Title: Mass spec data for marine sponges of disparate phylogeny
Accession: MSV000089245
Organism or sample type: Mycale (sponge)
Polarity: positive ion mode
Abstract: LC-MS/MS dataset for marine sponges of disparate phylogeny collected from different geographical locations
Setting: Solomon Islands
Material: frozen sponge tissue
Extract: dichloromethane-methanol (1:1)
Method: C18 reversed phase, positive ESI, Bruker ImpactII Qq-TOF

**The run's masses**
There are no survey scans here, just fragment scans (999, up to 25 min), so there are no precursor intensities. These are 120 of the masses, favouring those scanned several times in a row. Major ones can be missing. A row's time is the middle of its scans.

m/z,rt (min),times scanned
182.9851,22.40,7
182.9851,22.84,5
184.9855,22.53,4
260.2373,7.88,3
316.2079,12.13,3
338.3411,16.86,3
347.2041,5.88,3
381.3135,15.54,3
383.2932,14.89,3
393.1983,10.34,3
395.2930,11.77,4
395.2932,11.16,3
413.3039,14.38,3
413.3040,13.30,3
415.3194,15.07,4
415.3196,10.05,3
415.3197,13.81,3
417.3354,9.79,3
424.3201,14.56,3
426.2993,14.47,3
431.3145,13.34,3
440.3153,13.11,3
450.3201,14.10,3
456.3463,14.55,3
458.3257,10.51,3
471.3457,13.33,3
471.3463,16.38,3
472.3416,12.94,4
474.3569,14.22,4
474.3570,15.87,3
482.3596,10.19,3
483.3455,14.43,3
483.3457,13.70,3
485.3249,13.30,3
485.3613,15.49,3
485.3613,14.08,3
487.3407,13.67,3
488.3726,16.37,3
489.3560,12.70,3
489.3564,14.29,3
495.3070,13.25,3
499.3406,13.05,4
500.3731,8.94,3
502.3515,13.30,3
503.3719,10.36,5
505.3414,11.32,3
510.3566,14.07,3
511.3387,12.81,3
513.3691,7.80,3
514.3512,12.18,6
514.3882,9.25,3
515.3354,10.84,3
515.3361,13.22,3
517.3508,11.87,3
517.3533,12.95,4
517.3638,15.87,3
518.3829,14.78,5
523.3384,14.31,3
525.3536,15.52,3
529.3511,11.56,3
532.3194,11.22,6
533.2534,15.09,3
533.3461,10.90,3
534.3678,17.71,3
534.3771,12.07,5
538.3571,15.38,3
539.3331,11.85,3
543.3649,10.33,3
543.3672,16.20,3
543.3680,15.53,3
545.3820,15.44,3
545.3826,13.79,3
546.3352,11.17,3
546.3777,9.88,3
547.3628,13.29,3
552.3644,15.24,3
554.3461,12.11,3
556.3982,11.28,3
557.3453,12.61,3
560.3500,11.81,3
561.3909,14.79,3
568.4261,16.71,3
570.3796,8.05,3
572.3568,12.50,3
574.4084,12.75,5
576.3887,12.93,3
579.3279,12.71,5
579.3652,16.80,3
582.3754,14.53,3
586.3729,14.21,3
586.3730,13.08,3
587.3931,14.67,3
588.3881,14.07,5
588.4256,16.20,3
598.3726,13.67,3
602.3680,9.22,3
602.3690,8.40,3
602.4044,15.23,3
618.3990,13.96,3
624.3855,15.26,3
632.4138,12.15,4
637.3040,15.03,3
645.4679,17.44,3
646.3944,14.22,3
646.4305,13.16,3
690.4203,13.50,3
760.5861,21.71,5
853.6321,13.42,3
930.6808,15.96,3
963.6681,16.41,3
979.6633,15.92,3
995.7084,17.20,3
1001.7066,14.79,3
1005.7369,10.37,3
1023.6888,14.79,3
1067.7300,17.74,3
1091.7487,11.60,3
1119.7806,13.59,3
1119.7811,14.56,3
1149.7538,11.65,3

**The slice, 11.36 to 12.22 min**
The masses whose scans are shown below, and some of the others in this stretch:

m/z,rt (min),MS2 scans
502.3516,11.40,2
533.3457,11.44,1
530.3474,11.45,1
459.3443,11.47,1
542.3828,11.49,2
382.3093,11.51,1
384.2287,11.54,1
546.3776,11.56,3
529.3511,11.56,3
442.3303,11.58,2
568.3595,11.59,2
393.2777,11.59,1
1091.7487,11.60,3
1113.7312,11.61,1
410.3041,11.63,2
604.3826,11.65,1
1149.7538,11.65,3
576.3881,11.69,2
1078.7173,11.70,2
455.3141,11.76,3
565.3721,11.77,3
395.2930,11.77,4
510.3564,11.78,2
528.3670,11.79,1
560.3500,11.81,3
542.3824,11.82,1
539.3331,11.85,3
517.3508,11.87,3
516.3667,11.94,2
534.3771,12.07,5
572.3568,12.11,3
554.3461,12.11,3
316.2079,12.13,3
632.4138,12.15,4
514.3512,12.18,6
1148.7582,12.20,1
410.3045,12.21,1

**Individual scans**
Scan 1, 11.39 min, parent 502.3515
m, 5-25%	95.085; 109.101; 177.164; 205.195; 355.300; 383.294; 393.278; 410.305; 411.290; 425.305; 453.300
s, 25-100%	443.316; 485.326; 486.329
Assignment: Ion formula C30H48NO5+; adduct and structure open. Confidence 0.99.
Annotated peaks: 485.326 = C30H45O5+ (loss of NH3) | 453.300 = C29H41O4+ | 443.316 = C28H43O4+ (loss of C2H5NO) | 425.305 = C28H41O3+ (loss of C2H7NO2) | 411.290 = C27H39O3+ (loss of C3H9NO2) | 410.305 = C27H40NO2+ (loss of C3H8O3) | 393.278 = C27H37O2+ | 383.294 = C26H39O2+ (loss of C4H9NO3) | 355.300 = C25H39O+ (loss of C5H9NO4) | 177.164 = C13H21+ | 109.101 = C8H13+ | 95.085 = C7H11+

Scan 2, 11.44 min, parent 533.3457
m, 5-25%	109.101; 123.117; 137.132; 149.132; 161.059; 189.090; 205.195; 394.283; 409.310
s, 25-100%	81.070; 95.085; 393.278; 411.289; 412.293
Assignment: Ion C31H49O7+, likely [M+H]+ of C31H48O7; structure open. Confidence 0.93. Likely class: Steroids and steroid derivatives.
Annotated peaks: 411.289 = C27H39O3+ (loss of C4H10O4) | 409.310 = C28H41O2+ (loss of C3H8O5) | 189.090 = C12H13O2+ | 161.059 = C10H9O2+ | 149.132 = C11H17+ | 109.101 = C8H13+ | 95.085 = C7H11+ | 81.070 = C6H9+

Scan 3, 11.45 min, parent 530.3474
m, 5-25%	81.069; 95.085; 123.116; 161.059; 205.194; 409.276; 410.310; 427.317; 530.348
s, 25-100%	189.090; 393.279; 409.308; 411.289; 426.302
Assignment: Ion formula probably C31H48NO6+. Confidence 0.60.
Annotated peaks: 530.348 = C31H48NO6+ precursor | 427.317 = C28H43O3+ (loss of C3H5NO3) | 426.302 = C27H40NO3+ (loss of C4H8O3) | 411.289 = C27H39O3+ (loss of C4H9NO3) | 409.308 = C28H41O2+ (loss of C3H7NO4) | 393.279 = C27H37O2+ (loss of C4H11NO4) | 189.090 = C12H13O2+ | 161.059 = C10H9O2+ | 95.085 = C7H11+ | 81.069 = C6H9+

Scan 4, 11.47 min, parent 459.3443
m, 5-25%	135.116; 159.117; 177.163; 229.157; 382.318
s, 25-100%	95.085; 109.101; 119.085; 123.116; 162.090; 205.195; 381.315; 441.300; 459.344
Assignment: Ion C29H47O4+, likely [M+H]+ of C29H46O4; structure open. Confidence 0.72. Likely class: Prenol lipids.
Annotated peaks: 459.344 = C29H47O4+ precursor | 381.315 = C27H41O+ (loss of C2H6O3) | 229.157 = C16H21O+ | 177.163 = C13H21+ | 159.117 = C12H15+ | 119.085 = C9H11+ | 109.101 = C8H13+ | 95.085 = C7H11+

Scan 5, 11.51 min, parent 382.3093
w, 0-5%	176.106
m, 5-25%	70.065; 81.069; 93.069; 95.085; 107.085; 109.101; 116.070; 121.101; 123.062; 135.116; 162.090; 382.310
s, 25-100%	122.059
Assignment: Ion C26H40NO+, likely [M+H]+ of C26H39NO; structure open. Confidence 0.97. Likely class: Prenol lipids.
Annotated peaks: 382.310 = C26H40NO+ precursor | 176.106 = C11H14NO+ | 162.090 = C10H12NO+ | 122.059 = C7H8NO+ | 109.101 = C8H13+ | 107.085 = C8H11+ | 95.085 = C7H11+ | 93.069 = C7H9+ | 81.069 = C6H9+ | 70.065 = C4H8N+
Chance of each structure for C26H39NO [M+H]+: CC(C)=CCCC(C)=CCCC(C)=CCCC1(C)CCc2cc(N)ccc2O1 (in silico): 12% | CC(C)=CCCC(C)=CCCC(C)=CCCC(C)=CCc1cc(N)ccc1O (in silico): 3% | other: 85%

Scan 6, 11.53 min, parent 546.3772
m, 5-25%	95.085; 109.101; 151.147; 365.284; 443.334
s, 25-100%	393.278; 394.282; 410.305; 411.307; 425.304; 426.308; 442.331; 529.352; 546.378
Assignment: Ion formula C32H52NO6+; adduct and structure open. Another ion of the same compound would help confirm this. Confidence 0.91.
Annotated peaks: 546.378 = C32H52NO6+ precursor | 529.352 = C32H49O6+ (loss of NH3) | 442.331 = C28H44NO3+ (loss of C4H8O3) | 425.304 = C28H41O3+ (loss of C4H11NO3) | 410.305 = C27H40NO2+ (loss of C5H12O4) | 365.284 = C26H37O+ (loss of C6H15NO5) | 109.101 = C8H13+ | 95.085 = C7H11+

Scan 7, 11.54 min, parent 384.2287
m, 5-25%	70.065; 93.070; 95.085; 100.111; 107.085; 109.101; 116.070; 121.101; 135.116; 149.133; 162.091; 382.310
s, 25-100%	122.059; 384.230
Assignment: Fragments with one fitting formula: 149.133 C11H17+, 116.070 C5H10NO2+, 109.101 C8H13+, 107.085 C8H11+, 100.111 C6H14N+, 95.085 C7H11+, 93.070 C7H9+, 70.065 C4H8N+. Candidate ion formulas, none certain: C22H30N3O3+, score 0.49. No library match.

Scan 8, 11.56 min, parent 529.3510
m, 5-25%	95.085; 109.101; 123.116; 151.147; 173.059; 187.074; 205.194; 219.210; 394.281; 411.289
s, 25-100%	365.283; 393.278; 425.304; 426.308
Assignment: Ion C32H49O6+, likely [M+H]+ of C32H48O6; structure open. Confidence 0.85.
Annotated peaks: 425.304 = C28H41O3+ (loss of C4H8O3) | 411.289 = C27H39O3+ (loss of C5H10O3) | 393.278 = C27H37O2+ (loss of C5H12O4) | 365.283 = C26H37O+ (loss of C6H12O5) | 219.210 = C16H27+ | 187.074 = C12H11O2+ | 173.059 = C11H9O2+ | 109.101 = C8H13+ | 95.085 = C7H11+
Chance of each structure for C32H48O6 [M+H]+: CCC1(C)CCCC2(C)C1CCC1(C)C2CC(OC(=O)CC(C)O)C2(C)C3=C(C=CC12)C(C)(OC)OC3=O (in silico): 8% | CCC(O)CC(=O)OC1CC2C3(C)CCCC(C)(CC)C3CCC2(C)C2C=CC3=C(C(=O)OC3(C)O)C12C: 5% | other: 87%

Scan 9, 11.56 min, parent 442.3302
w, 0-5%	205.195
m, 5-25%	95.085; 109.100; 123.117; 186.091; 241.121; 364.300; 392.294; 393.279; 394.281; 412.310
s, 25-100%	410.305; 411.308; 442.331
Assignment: Ion formula probably C28H44NO3+. Confidence 0.61.
Annotated peaks: 442.331 = C28H44NO3+ precursor | 410.305 = C27H40NO2+ (loss of CH4O) | 393.279 = C27H37O2+ | 392.294 = C27H38NO+ | 364.300 = C26H38N+ (loss of C2H6O3) | 241.121 = C16H17O2+ | 186.091 = C12H12NO+ | 109.100 = C8H13+ | 95.085 = C7H11+

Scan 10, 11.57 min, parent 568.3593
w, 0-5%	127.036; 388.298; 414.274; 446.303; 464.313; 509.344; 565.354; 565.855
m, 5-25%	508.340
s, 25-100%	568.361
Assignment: Ion formula probably C32H51NNaO6+. Confidence 0.80.
Annotated peaks: 568.361 = C32H51NNaO6+ precursor | 388.298 = C26H39NNa+ (loss of C6H12O6) | 127.036 = C4H8NaO3+

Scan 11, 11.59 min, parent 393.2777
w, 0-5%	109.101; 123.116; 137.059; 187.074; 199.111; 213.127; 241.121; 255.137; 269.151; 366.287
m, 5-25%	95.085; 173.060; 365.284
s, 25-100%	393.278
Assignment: Ion formula C27H37O2+; adduct and structure open. Another ion of the same compound would help confirm this. Confidence 0.92.
Annotated peaks: 393.278 = C27H37O2+ precursor | 365.284 = C26H37O+ (loss of CO) | 269.151 = C18H21O2+ (loss of C9H16) | 255.137 = C17H19O2+ (loss of C10H18) | 241.121 = C16H17O2+ (loss of C11H20) | 213.127 = C15H17O+ (loss of C12H20O) | 199.111 = C14H15O+ (loss of C13H22O) | 187.074 = C12H11O2+ | 173.060 = C11H9O2+ | 137.059 = C8H9O2+ | 109.101 = C8H13+ | 95.085 = C7H11+

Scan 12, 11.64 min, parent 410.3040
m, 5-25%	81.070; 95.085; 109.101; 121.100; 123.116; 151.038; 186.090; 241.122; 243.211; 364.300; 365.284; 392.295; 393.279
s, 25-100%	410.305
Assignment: Ion formula C27H40NO2+; adduct and structure open. Confidence 0.97.
Annotated peaks: 410.305 = C27H40NO2+ precursor | 393.279 = C27H37O2+ (loss of NH3) | 392.295 = C27H38NO+ (loss of H2O) | 365.284 = C26H37O+ (loss of CH3NO) | 364.300 = C26H38N+ (loss of CH2O2) | 243.211 = C18H27+ (loss of C9H13NO2) | 241.122 = C16H17O2+ (loss of C11H23N) | 186.090 = C12H12NO+ | 109.101 = C8H13+ | 95.085 = C7H11+ | 81.070 = C6H9+

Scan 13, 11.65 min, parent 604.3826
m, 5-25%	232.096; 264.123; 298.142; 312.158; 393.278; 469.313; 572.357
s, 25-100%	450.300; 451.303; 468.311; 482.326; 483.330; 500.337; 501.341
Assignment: Mass differences fit CH4O to 572.357. Candidate ion formulas, none certain: C32H55NNaO8+, score 0.12. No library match.

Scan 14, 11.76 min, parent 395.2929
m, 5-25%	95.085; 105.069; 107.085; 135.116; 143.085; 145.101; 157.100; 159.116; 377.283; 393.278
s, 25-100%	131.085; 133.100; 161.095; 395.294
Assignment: Ion formula probably C27H39O2+. The call may need more than this one scan. Confidence 0.57.
Annotated peaks: 395.294 = C27H39O2+ precursor | 377.283 = C27H37O+ (loss of H2O) | 161.095 = C11H13O+ | 159.116 = C12H15+ | 157.100 = C12H13+ | 145.101 = C11H13+ | 143.085 = C11H11+ | 133.100 = C10H13+ | 131.085 = C10H11+ | 107.085 = C8H11+ | 105.069 = C8H9+ | 95.085 = C7H11+

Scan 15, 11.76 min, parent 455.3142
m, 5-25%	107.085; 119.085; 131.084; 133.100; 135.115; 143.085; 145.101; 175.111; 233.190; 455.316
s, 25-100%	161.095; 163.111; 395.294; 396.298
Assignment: Ion formula C29H43O4+; adduct and structure open. Confidence 0.93.
Annotated peaks: 455.316 = C29H43O4+ precursor | 395.294 = C27H39O2+ (loss of C2H4O2) | 233.190 = C16H25O+ | 175.111 = C12H15O+ | 163.111 = C11H15O+ | 161.095 = C11H13O+ | 145.101 = C11H13+ | 143.085 = C11H11+ | 133.100 = C10H13+ | 131.084 = C10H11+ | 119.085 = C9H11+ | 107.085 = C8H11+

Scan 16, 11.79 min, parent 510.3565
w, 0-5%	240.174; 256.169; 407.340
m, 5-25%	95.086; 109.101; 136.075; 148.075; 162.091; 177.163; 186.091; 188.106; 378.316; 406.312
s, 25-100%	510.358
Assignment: Ion formula C32H48NO4+; adduct and structure open. Confidence 0.94.
Annotated peaks: 510.358 = C32H48NO4+ precursor | 406.312 = C28H40NO+ (loss of C4H8O3) | 378.316 = C27H40N+ (loss of C5H8O4) | 256.169 = C17H22NO+ | 240.174 = C17H22N+ | 188.106 = C12H14NO+ | 186.091 = C12H12NO+ | 177.163 = C13H21+ | 162.091 = C10H12NO+ | 148.075 = C9H10NO+ | 136.075 = C8H10NO+ | 109.101 = C8H13+ | 95.086 = C7H11+

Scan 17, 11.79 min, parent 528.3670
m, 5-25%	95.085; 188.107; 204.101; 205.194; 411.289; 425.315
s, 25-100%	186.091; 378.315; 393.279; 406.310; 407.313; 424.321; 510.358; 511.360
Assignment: Ion formula probably C32H50NO5+. Confidence 0.83.
Annotated peaks: 510.358 = C32H48NO4+ (loss of H2O) | 424.321 = C28H42NO2+ (loss of C4H8O3) | 411.289 = C27H39O3+ (loss of C5H11NO2) | 406.310 = C28H40NO+ (loss of C4H10O4) | 393.279 = C27H37O2+ (loss of C5H13NO3) | 378.315 = C27H40N+ (loss of C5H10O5) | 204.101 = C12H14NO2+ | 188.107 = C12H14NO+ | 186.091 = C12H12NO+ | 95.085 = C7H11+

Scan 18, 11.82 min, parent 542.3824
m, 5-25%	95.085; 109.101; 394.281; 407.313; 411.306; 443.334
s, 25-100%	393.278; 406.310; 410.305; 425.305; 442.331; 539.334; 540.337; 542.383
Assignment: Fragments with one fitting formula: 109.101 C8H13+, 95.085 C7H11+. No confident formula. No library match.

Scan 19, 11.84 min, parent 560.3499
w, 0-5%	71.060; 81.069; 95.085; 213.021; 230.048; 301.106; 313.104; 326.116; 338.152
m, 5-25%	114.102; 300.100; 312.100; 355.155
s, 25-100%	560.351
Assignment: Fragments with one fitting formula: 81.069 C6H9+, 71.060 C3H7N2+. No confident formula. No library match.

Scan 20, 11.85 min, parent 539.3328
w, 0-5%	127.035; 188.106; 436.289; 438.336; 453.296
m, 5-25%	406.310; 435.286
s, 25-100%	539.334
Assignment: Ion C31H48NaO6+, likely [M+Na]+ of C31H48O6; structure open. Another ion of the same compound would help confirm this. Confidence 0.91.
Annotated peaks: 539.334 = C31H48NaO6+ precursor | 127.035 = C4H8NaO3+

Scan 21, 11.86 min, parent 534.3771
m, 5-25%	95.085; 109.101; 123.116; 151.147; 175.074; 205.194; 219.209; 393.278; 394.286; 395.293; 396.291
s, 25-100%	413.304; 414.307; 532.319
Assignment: Ion C31H52NO6+, likely [M+NH4]+ of C31H48O6; structure open. Confidence 0.97.
Annotated peaks: 413.304 = C27H41O3+ (loss of C4H11NO3) | 219.209 = C16H27+ | 175.074 = C11H11O2+ | 109.101 = C8H13+ | 95.085 = C7H11+

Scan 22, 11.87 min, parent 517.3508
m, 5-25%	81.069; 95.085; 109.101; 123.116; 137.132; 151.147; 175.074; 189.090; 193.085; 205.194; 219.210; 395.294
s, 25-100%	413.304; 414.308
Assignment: Elutes with scan 20, and the two masses fit one molecule, C31H48O6, as [M+Na]+ there and [M+H]+ here. That would make the ion C31H49O6+.
Annotated peaks: 413.304 = C27H41O3+ (loss of C4H8O3) | 395.294 = C27H39O2+ (loss of C4H10O4) | 219.210 = C16H27+ | 193.085 = C11H13O3+ | 189.090 = C12H13O2+ | 175.074 = C11H11O2+ | 109.101 = C8H13+ | 95.085 = C7H11+ | 81.069 = C6H9+

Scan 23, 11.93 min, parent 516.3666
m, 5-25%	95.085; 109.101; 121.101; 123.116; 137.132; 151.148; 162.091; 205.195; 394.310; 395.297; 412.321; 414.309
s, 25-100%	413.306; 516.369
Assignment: Ion formula probably C31H50NO5+. Another ion of the same compound would help confirm this. Confidence 0.87.
Annotated peaks: 516.369 = C31H50NO5+ precursor | 413.306 = C27H41O3+ (loss of C4H9NO2) | 412.321 = C27H42NO2+ (loss of C4H8O3) | 394.310 = C27H40NO+ (loss of C4H10O4) | 162.091 = C10H12NO+ | 109.101 = C8H13+ | 95.085 = C7H11+

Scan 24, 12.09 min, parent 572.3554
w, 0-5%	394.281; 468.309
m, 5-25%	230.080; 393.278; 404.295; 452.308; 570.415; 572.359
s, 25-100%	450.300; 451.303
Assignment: Candidate ion formulas, none certain: C31H51NNaO7+, score 0.25; C33H50NO7+, score 0.20. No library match.

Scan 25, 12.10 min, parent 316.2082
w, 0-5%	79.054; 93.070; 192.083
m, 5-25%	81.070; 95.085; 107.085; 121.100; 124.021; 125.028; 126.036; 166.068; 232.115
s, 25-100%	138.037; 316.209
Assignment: Ion formula probably C20H30NS+. Confidence 0.51.
Annotated peaks: 316.209 = C20H30NS+ precursor | 232.115 = C14H18NS+ (loss of C6H12) | 192.083 = C11H14NS+ (loss of C9H16) | 166.068 = C9H12NS+ (loss of C11H18) | 138.037 = C7H8NS+ (loss of C13H22) | 126.036 = C6H8NS+ (loss of C14H22) | 124.021 = C6H6NS+ (loss of C14H24) | 107.085 = C8H11+ | 95.085 = C7H11+ | 93.070 = C7H9+ | 81.070 = C6H9+ | 79.054 = C6H7+

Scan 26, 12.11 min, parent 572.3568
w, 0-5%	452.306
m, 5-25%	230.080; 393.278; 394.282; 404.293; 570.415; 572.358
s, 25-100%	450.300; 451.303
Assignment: Candidate ion formulas, none certain: C33H50NO7+, score 0.32. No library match.

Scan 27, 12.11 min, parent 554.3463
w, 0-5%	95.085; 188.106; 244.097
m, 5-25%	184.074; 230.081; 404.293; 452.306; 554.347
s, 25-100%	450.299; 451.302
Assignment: Candidate ion formulas, none certain: C33H48NO6+, score 0.54. If C33H48NO6+: assigned ions: 450.299 C29H40NO3+, 404.293 C28H38NO+, 244.097 C14H14NO3+, 230.081 C13H12NO3+, 188.106 C12H14NO+, 95.085 C7H11+. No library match.

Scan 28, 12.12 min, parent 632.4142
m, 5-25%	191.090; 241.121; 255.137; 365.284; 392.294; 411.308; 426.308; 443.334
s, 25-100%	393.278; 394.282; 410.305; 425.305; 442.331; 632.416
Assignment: Candidate ion formulas, none certain: C36H58NO8+, score 0.45. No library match.

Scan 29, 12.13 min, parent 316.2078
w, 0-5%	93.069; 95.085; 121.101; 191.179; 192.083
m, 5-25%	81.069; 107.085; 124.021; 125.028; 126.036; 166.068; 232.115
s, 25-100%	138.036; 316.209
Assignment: Ion formula probably C20H30NS+. Confidence 0.51.
Annotated peaks: 316.209 = C20H30NS+ precursor | 232.115 = C14H18NS+ (loss of C6H12) | 192.083 = C11H14NS+ (loss of C9H16) | 191.179 = C14H23+ (loss of C6H7NS) | 166.068 = C9H12NS+ (loss of C11H18) | 138.036 = C7H8NS+ (loss of C13H22) | 126.036 = C6H8NS+ (loss of C14H22) | 124.021 = C6H6NS+ (loss of C14H24) | 107.085 = C8H11+ | 95.085 = C7H11+ | 93.069 = C7H9+ | 81.069 = C6H9+

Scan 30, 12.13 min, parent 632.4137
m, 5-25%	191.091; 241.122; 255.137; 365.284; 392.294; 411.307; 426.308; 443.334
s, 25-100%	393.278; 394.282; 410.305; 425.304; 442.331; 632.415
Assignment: Candidate ion formulas, none certain: C36H58NO8+, score 0.37. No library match.

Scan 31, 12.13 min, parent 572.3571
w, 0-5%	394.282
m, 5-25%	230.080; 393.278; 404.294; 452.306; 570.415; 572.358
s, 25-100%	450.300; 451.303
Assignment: Candidate ion formulas, none certain: C33H50NO7+, score 0.52. The first would be C33H49NO7 as [M+H]+. If C33H50NO7+: assigned ions: 450.300 C29H40NO3+, 404.294 C28H38NO+, 393.278 C27H37O2+, 230.080 C13H12NO3+. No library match.

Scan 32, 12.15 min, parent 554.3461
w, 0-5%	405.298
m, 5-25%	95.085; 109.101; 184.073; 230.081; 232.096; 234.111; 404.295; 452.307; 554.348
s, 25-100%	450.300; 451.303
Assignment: Fragments with one fitting formula: 109.101 C8H13+, 95.085 C7H11+. Candidate ion formulas, none certain: C33H48NO6+, score 0.49. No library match.

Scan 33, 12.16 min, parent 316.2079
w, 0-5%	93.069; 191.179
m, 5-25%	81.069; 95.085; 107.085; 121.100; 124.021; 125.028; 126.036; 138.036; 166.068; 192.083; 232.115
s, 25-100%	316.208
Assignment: Ion formula probably C20H30NS+. Confidence 0.51.
Annotated peaks: 316.208 = C20H30NS+ precursor | 232.115 = C14H18NS+ (loss of C6H12) | 192.083 = C11H14NS+ (loss of C9H16) | 191.179 = C14H23+ (loss of C6H7NS) | 166.068 = C9H12NS+ (loss of C11H18) | 138.036 = C7H8NS+ (loss of C13H22) | 126.036 = C6H8NS+ (loss of C14H22) | 124.021 = C6H6NS+ (loss of C14H24) | 107.085 = C8H11+ | 95.085 = C7H11+ | 93.069 = C7H9+ | 81.069 = C6H9+

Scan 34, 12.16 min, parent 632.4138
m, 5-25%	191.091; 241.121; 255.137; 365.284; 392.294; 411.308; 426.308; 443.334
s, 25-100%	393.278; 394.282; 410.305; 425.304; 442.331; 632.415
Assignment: Candidate ion formulas, none certain: C36H58NO8+, score 0.37. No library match.

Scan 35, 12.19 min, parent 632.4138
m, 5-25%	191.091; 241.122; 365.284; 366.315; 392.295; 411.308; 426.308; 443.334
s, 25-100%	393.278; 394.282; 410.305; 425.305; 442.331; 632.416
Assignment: Candidate ion formulas, none certain: C36H58NO8+, score 0.37. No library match.

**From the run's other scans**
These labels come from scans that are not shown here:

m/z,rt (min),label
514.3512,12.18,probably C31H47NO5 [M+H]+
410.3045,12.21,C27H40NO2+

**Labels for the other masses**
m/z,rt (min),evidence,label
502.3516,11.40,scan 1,C30H48NO5+
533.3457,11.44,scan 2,probably C31H48O7 [M+H]+
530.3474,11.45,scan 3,tentatively C31H48NO6+
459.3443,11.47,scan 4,probably C29H46O4 [M+H]+
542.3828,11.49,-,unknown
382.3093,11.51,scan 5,probably C26H39NO [M+H]+
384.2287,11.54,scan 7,unknown
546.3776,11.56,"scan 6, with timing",probably [M+NH4]+ of the molecule that gives 529.3511 (C32H48O6)
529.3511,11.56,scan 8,probably C32H48O6 [M+H]+
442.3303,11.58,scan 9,tentatively C28H44NO3+
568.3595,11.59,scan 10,tentatively C32H51NNaO6+
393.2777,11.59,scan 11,probably C27H37O2+
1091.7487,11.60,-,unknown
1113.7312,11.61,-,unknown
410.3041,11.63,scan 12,C27H40NO2+
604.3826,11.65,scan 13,unknown
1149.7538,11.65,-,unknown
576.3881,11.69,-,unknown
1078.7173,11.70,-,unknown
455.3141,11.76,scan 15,C29H43O4+
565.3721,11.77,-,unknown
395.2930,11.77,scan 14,tentatively C27H39O2+
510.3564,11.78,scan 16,C32H48NO4+
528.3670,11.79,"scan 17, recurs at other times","tentatively C32H50NO5+ (perhaps background, or a peak's tail)"
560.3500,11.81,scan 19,unknown
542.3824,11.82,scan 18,unknown
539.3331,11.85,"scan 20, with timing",probably [M+Na]+ of the molecule that gives 517.3508 (C31H48O6)
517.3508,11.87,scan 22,probably C31H48O6 [M+H]+
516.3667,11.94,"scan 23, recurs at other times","tentatively C31H50NO5+ (perhaps background, or a peak's tail)"
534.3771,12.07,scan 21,probably C31H48O6 [M+NH4]+
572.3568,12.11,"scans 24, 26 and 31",unknown
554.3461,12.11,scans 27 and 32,unknown
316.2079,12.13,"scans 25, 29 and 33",tentatively C20H30NS+
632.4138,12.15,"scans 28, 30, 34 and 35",unknown
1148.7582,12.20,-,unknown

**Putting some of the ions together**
- At 11.56 min, 2 masses probably come from one molecule, C32H48O6: 529.3511 [M+H]+ and 546.3776 [M+NH4]+.
- At 11.87 min, 2 masses probably come from one molecule, C31H48O6: 517.3508 [M+H]+ and 539.3331 [M+Na]+.